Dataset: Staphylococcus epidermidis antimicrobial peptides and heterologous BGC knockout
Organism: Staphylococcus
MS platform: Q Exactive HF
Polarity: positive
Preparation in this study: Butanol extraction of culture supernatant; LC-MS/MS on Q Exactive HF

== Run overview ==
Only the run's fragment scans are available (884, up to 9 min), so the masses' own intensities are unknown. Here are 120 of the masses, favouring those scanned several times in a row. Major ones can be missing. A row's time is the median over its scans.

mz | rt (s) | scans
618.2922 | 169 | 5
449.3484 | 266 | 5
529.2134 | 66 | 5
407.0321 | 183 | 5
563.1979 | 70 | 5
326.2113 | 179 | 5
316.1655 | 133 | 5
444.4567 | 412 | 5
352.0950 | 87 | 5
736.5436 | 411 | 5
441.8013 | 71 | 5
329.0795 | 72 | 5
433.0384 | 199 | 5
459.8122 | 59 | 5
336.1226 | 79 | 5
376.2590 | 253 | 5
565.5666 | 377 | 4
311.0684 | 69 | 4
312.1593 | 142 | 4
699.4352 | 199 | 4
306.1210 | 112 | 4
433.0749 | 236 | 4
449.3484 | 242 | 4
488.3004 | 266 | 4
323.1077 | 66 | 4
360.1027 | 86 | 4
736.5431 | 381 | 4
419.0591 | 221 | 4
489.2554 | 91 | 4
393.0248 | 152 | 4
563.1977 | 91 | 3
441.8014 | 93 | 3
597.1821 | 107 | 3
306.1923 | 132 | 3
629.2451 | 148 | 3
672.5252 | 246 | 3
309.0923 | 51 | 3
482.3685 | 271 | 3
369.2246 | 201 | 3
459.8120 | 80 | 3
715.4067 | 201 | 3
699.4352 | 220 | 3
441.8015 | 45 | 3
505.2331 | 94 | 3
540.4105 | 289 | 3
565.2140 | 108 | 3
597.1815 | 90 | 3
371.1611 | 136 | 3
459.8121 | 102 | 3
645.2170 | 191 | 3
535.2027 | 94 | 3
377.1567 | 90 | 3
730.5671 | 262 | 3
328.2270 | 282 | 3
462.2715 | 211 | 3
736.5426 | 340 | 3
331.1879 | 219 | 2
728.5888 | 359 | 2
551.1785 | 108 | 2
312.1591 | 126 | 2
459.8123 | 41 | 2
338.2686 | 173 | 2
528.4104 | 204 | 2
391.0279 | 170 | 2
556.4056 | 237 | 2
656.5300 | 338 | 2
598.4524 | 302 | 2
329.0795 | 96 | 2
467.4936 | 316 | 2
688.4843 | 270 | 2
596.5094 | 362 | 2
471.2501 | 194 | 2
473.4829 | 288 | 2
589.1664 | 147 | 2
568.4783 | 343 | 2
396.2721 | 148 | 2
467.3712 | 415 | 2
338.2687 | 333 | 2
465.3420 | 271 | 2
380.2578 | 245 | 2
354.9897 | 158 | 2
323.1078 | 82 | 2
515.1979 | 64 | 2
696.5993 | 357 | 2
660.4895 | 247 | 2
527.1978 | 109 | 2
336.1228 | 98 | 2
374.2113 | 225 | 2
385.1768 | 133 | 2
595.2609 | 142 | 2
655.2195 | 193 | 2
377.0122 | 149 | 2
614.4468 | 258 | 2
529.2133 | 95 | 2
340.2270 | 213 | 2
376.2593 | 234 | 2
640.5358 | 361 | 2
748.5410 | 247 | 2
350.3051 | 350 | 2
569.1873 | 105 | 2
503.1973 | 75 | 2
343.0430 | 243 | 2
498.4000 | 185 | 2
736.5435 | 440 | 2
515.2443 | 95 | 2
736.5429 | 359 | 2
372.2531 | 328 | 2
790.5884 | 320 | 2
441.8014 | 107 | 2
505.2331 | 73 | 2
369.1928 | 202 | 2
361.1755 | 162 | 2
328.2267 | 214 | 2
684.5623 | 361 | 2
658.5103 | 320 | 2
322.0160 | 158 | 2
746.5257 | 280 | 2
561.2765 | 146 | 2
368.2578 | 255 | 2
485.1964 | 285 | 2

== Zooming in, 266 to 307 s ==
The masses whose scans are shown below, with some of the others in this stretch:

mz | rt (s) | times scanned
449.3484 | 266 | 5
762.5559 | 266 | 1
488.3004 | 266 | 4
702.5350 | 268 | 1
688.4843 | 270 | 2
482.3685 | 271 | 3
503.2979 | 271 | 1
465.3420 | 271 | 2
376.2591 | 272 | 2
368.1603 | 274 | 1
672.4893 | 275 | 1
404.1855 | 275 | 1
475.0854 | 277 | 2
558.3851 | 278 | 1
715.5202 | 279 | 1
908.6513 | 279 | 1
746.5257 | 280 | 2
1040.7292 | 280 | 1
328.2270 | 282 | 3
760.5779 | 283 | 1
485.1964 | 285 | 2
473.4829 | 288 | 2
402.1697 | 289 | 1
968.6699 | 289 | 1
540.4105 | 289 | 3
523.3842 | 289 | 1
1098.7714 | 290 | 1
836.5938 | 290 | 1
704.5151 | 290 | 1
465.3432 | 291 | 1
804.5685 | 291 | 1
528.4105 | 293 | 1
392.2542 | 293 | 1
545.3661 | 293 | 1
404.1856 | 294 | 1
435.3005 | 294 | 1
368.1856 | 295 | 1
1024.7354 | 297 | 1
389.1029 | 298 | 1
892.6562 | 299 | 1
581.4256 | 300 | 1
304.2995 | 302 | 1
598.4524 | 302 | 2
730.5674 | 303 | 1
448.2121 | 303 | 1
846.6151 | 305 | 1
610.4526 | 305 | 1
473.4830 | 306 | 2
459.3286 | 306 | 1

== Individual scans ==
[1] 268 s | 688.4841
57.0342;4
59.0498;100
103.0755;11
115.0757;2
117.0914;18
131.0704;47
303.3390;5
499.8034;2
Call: Ion C33H70NO13+, likely [M+NH4]+ of C33H66O13; structure open. Likely class: Organooxygen compounds.
Chance of each structure for C33H66O13 [M+NH4]+: CC(O)COC(C)COC(C)COC(C)COC(C)COC(C)COC(C)COC(C)COC(C)COC(C)COC(C)C(=O)O (in silico) 0.10; CC(O)COC(C)COC(C)COC(C)COC(C)COC(C)COC(C)COC(C)COC(C)COC(C)COCCC(=O)O 0.08; not listed 0.82

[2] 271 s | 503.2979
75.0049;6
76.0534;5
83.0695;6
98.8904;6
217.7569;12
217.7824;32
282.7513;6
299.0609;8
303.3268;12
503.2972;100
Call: Ion formula probably C24H48KO8+. This ion alone may not settle the call.

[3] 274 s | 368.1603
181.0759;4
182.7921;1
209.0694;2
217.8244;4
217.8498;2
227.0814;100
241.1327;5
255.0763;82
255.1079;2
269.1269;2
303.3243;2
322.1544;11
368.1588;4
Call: Fragments: 255.0763 C14H11N2O3+, 227.0814 C13H11N2O2+. Ion C20H22N3O4+, likely [M+H]+ of C20H21N3O4; structure open.
Chance of each structure for C20H21N3O4 [M+H]+: CC(=O)c1nc(C(=O)NC(CC(C)C)C(=O)O)cc2c1[nH]c1ccccc12 (in silico) 0.09; CCC(C)C(NC(=O)c1cc2c([nH]c3ccccc32)c(C(C)=O)n1)C(=O)O (in silico) 0.03; not listed 0.88

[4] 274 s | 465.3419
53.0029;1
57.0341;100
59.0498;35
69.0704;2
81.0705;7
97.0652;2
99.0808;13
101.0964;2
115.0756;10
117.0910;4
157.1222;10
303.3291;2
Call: Assigned product ions: 115.0756 C6H11O2+, 99.0808 C6H11O+, 59.0498 C3H7O+, 57.0341 C3H5O+. The ion is C24H49O8+. Likely class: Organooxygen compounds.

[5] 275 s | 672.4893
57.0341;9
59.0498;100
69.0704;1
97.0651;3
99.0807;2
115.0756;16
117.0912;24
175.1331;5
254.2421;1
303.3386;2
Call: Fragment formulas: 175.1331 C9H19O3+, 117.0912 C6H13O2+, 115.0756 C6H11O2+, 59.0498 C3H7O+, 57.0341 C3H5O+. Ion C33H70NO12+, likely [M+NH4]+ of C33H66O12; structure open. Likely class: Organooxygen compounds.
Chance of each structure for C33H66O12 [M+NH4]+: CC(O)COC(C)COC(C)COC(C)COC(C)COC(C)COC(C)COC(C)COC(C)COC(C)COCC1CO1 (in silico) 0.08; CC(CO)OCC(C)OCC(C)OCC(C)OCC(C)OCC(C)OCC(C)OCC(C)OCC(C)OCC(C)OCC1CO1 (in silico) 0.03; not listed 0.89

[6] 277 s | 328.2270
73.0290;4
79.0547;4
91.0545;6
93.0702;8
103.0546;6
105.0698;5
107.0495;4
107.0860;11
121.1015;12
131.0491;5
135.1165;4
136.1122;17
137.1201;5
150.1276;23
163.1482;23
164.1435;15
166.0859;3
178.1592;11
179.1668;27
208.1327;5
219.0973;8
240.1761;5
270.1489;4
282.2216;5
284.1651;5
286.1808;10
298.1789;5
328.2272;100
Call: Fragment formulas: 163.1482 C12H19+, 150.1276 C10H16N+, 136.1122 C9H14N+. Ion C21H30NO2+, likely [M+H]+ of C21H29NO2; structure open. Likely class: Carboxylic acids and derivatives.

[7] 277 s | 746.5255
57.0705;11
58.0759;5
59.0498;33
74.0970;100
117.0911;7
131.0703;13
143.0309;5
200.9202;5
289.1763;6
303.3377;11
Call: Ion formula probably C36H76NO14+.

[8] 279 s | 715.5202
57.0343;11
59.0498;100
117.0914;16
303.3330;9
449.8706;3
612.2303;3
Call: Assigned ions: 117.0914 C6H13O2+, 59.0498 C3H7O+, 57.0343 C3H5O+. Likely PPG (12), CC(O)COC(C)COC(C)COC(C)COC(C)COC(C)COC(C)COC(C)COC(C)COC(C)COC(C)COC(C)CO (C36H74O13, [M+H]+). Likely class: Organooxygen compounds.
Chance of each structure for C36H74O13 [M+H]+: PPG (12), CC(O)COC(C)COC(C)COC(C)COC(C)COC(C)COC(C)COC(C)COC(C)COC(C)COC(C)COC(C)CO 0.88; not listed 0.12

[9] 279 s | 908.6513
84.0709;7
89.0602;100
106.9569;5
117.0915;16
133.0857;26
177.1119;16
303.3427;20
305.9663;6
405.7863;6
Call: Assigned product ions: 133.0857 C6H13O3+, 89.0602 C4H9O2+. Ion C44H94NO17+, likely [M+NH4]+ of C44H90O17; structure open. Likely class: Organooxygen compounds.

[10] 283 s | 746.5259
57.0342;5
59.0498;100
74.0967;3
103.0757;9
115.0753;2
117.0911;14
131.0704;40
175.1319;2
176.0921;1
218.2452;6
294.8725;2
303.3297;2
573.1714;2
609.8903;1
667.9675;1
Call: Assigned product ions: 131.0704 C6H11O3+, 117.0911 C6H13O2+, 103.0757 C5H11O2+, 59.0498 C3H7O+, 57.0342 C3H5O+. Ion C36H76NO14+, likely [M+NH4]+ of C36H72O14; structure open. Likely class: Organooxygen compounds.
Chance of each structure for C36H72O14 [M+NH4]+: CC(O)COC(C)COC(C)COC(C)COC(C)COC(C)COC(C)COC(C)COC(C)COC(C)COC(C)COCCC(=O)O 0.16; not listed 0.84

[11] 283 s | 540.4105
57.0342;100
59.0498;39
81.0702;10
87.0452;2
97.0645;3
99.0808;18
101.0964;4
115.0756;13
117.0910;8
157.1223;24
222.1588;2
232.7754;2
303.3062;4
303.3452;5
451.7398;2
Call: Peaks explained: 157.1223 C9H17O2+, 115.0756 C6H11O2+, 99.0808 C6H11O+, 81.0702 C6H9+, 59.0498 C3H7O+, 57.0342 C3H5O+. Ion C27H58NO9+, likely [M+NH4]+ of C27H54O9; structure open. Likely class: Organooxygen compounds.
Chance of each structure for C27H54O9 [M+NH4]+: C=CCOCC(C)OCC(C)OCC(C)OCC(C)OCC(C)OCC(C)OCC(C)OCC(C)O (in silico) 0.19; C=CCOC(C)COC(C)COC(C)COC(C)COC(C)COC(C)COC(C)COC(C)CO (in silico) 0.03; not listed 0.78

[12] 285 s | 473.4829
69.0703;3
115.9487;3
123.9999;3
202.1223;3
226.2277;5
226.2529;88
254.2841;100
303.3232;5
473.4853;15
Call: Formula candidates: C32H61N2+, score 0.89. If right, neutral C32H60N2, [M+H]+. Under C32H61N2+: fragment formulas: 254.2841 C17H36N+, 226.2529 C15H32N+.

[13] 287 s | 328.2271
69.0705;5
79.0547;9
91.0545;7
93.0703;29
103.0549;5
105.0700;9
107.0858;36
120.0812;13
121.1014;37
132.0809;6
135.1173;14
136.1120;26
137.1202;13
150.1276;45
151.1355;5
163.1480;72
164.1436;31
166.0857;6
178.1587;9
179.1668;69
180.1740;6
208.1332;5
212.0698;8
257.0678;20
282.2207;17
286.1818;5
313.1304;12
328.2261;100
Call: Assigned product ions: 163.1480 C12H19+, 150.1276 C10H16N+. Ion C21H30NO2+, likely [M+H]+ of C21H29NO2; structure open. Likely class: Carboxylic acids and derivatives.

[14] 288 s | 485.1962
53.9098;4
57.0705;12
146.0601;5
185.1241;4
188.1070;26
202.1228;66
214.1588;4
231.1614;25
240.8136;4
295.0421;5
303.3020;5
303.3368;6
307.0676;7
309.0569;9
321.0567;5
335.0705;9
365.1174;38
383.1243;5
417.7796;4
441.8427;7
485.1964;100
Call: Low-mass fragments fit 146.0601 C9H8NO+, 57.0705 C4H9+.

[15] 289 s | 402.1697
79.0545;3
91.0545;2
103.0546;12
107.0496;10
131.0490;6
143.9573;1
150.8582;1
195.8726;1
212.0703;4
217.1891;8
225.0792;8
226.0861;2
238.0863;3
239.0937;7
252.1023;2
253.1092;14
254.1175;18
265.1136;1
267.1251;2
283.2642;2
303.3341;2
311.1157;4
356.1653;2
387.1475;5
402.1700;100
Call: Fragments: 254.1175 C16H16NO2+, 107.0496 C7H7O+, 103.0546 C8H7+. The ion is C25H24NO4+.

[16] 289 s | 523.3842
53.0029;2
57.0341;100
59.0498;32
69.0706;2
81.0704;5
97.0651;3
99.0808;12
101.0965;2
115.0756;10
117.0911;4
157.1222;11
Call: Elutes with scan 11, and the two masses fit one molecule, C27H54O9, as [M+NH4]+ there and [M+H]+ here. The ion is then C27H55O9+.

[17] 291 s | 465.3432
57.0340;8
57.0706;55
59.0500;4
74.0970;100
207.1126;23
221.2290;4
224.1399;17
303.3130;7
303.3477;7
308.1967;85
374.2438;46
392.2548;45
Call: Low-mass fragments fit 74.0970 C4H12N+, 57.0340 C3H5O+.

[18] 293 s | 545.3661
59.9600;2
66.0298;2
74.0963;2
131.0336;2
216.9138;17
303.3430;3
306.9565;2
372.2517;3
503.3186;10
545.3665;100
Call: Comes out with scan 11, and the two masses fit one molecule, C27H54O9, as [M+NH4]+ there and [M+Na]+ here. That would make the ion C27H54NaO9+.

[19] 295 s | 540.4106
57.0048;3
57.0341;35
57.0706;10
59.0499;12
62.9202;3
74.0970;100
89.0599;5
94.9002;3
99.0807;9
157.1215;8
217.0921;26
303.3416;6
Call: The ion is C27H58NO9+. Likely class: Organooxygen compounds. This scan alone may not settle the call.

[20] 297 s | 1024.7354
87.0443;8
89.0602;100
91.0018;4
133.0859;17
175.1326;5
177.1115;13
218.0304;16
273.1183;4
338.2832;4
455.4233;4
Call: Ion C50H106NO19+, likely [M+NH4]+ of C50H102O19; structure open. This scan alone may not settle the call.
Chance of each structure for C50H102O19 [M+NH4]+: CCCCCCCCCCCCCCOCCOCCOCCOCCOCCOCCOCCOCCOCCOCCOCCOCCOCCOCCOCCOCCOCCOCCO 0.24; not listed 0.76

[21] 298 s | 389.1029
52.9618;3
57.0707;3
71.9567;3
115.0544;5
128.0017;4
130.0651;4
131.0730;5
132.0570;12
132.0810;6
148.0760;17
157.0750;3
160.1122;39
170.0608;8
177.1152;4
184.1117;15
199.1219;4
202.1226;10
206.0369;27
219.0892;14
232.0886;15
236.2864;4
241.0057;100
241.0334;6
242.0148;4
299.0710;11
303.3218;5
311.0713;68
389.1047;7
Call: Low-mass fragments fit 160.1122 C11H14N+, 132.0810 C9H10N+.

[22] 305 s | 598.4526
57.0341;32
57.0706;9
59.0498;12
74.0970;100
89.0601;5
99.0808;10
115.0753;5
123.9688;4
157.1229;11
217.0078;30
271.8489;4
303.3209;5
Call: Low-mass fragments fit 157.1229 C9H17O2+, 115.0753 C6H11O2+, 99.0808 C6H11O+, 89.0601 C4H9O2+, 74.0970 C4H12N+.

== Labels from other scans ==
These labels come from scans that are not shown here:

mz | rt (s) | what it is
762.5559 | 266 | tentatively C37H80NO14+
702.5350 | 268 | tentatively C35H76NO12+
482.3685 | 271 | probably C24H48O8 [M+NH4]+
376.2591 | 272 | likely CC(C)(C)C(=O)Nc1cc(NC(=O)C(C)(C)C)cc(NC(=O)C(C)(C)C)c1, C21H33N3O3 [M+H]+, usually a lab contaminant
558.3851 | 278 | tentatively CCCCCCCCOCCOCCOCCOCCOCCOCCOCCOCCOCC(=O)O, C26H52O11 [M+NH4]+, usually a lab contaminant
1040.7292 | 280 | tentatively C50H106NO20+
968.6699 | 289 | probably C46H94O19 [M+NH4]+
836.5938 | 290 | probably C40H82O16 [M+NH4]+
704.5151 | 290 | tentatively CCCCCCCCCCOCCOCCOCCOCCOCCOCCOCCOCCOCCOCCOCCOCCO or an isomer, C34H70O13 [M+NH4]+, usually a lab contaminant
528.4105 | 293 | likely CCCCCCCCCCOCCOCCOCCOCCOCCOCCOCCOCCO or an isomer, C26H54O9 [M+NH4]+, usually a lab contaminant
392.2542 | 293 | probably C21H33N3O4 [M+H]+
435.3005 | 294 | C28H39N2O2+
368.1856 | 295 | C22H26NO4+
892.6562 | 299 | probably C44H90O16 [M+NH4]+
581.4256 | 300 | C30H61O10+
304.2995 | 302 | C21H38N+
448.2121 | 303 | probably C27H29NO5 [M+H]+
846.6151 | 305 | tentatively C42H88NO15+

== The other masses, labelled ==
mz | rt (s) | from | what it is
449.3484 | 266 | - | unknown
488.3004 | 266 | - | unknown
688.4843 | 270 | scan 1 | probably C33H66O13 [M+NH4]+
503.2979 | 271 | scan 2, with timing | probably [M+K]+ of the molecule that gives 482.3685 (C24H48O8)
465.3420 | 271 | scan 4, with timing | probably [M+H]+ of the molecule that gives 482.3685 (C24H48O8)
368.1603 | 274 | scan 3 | probably C20H21N3O4 [M+H]+
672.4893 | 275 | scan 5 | probably C33H66O12 [M+NH4]+
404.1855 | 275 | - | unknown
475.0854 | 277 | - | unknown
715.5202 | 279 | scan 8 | likely PPG (12), C36H74O13 [M+H]+, usually a lab contaminant
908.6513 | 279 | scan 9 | probably C44H90O17 [M+NH4]+
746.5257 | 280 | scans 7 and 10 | probably C36H72O14 [M+NH4]+
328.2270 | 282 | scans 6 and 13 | probably C21H29NO2 [M+H]+
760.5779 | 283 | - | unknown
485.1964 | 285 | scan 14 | unknown
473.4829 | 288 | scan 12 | unknown
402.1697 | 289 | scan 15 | C25H24NO4+
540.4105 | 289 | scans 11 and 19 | probably C27H54O9 [M+NH4]+
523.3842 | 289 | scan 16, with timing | probably [M+H]+ of the molecule that gives 540.4105 (C27H54O9)
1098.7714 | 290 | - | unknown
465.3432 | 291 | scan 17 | unknown
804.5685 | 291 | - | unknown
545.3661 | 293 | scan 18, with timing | probably [M+Na]+ of the molecule that gives 540.4105 (C27H54O9)
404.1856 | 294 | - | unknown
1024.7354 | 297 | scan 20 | probably C50H102O19 [M+NH4]+
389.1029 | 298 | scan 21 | unknown
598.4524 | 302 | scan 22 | unknown
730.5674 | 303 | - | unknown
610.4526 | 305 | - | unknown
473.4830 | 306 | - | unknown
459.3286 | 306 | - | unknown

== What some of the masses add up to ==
- At 271 s, 3 masses probably come from one molecule, C24H48O8: 482.3685 [M+NH4]+, 465.3420 [M+H]+ and 503.2979 [M+K]+.
- At 289 s, 3 masses probably come from one molecule, C27H54O9: 540.4105 [M+NH4]+, 523.3842 [M+H]+ and 545.3661 [M+Na]+.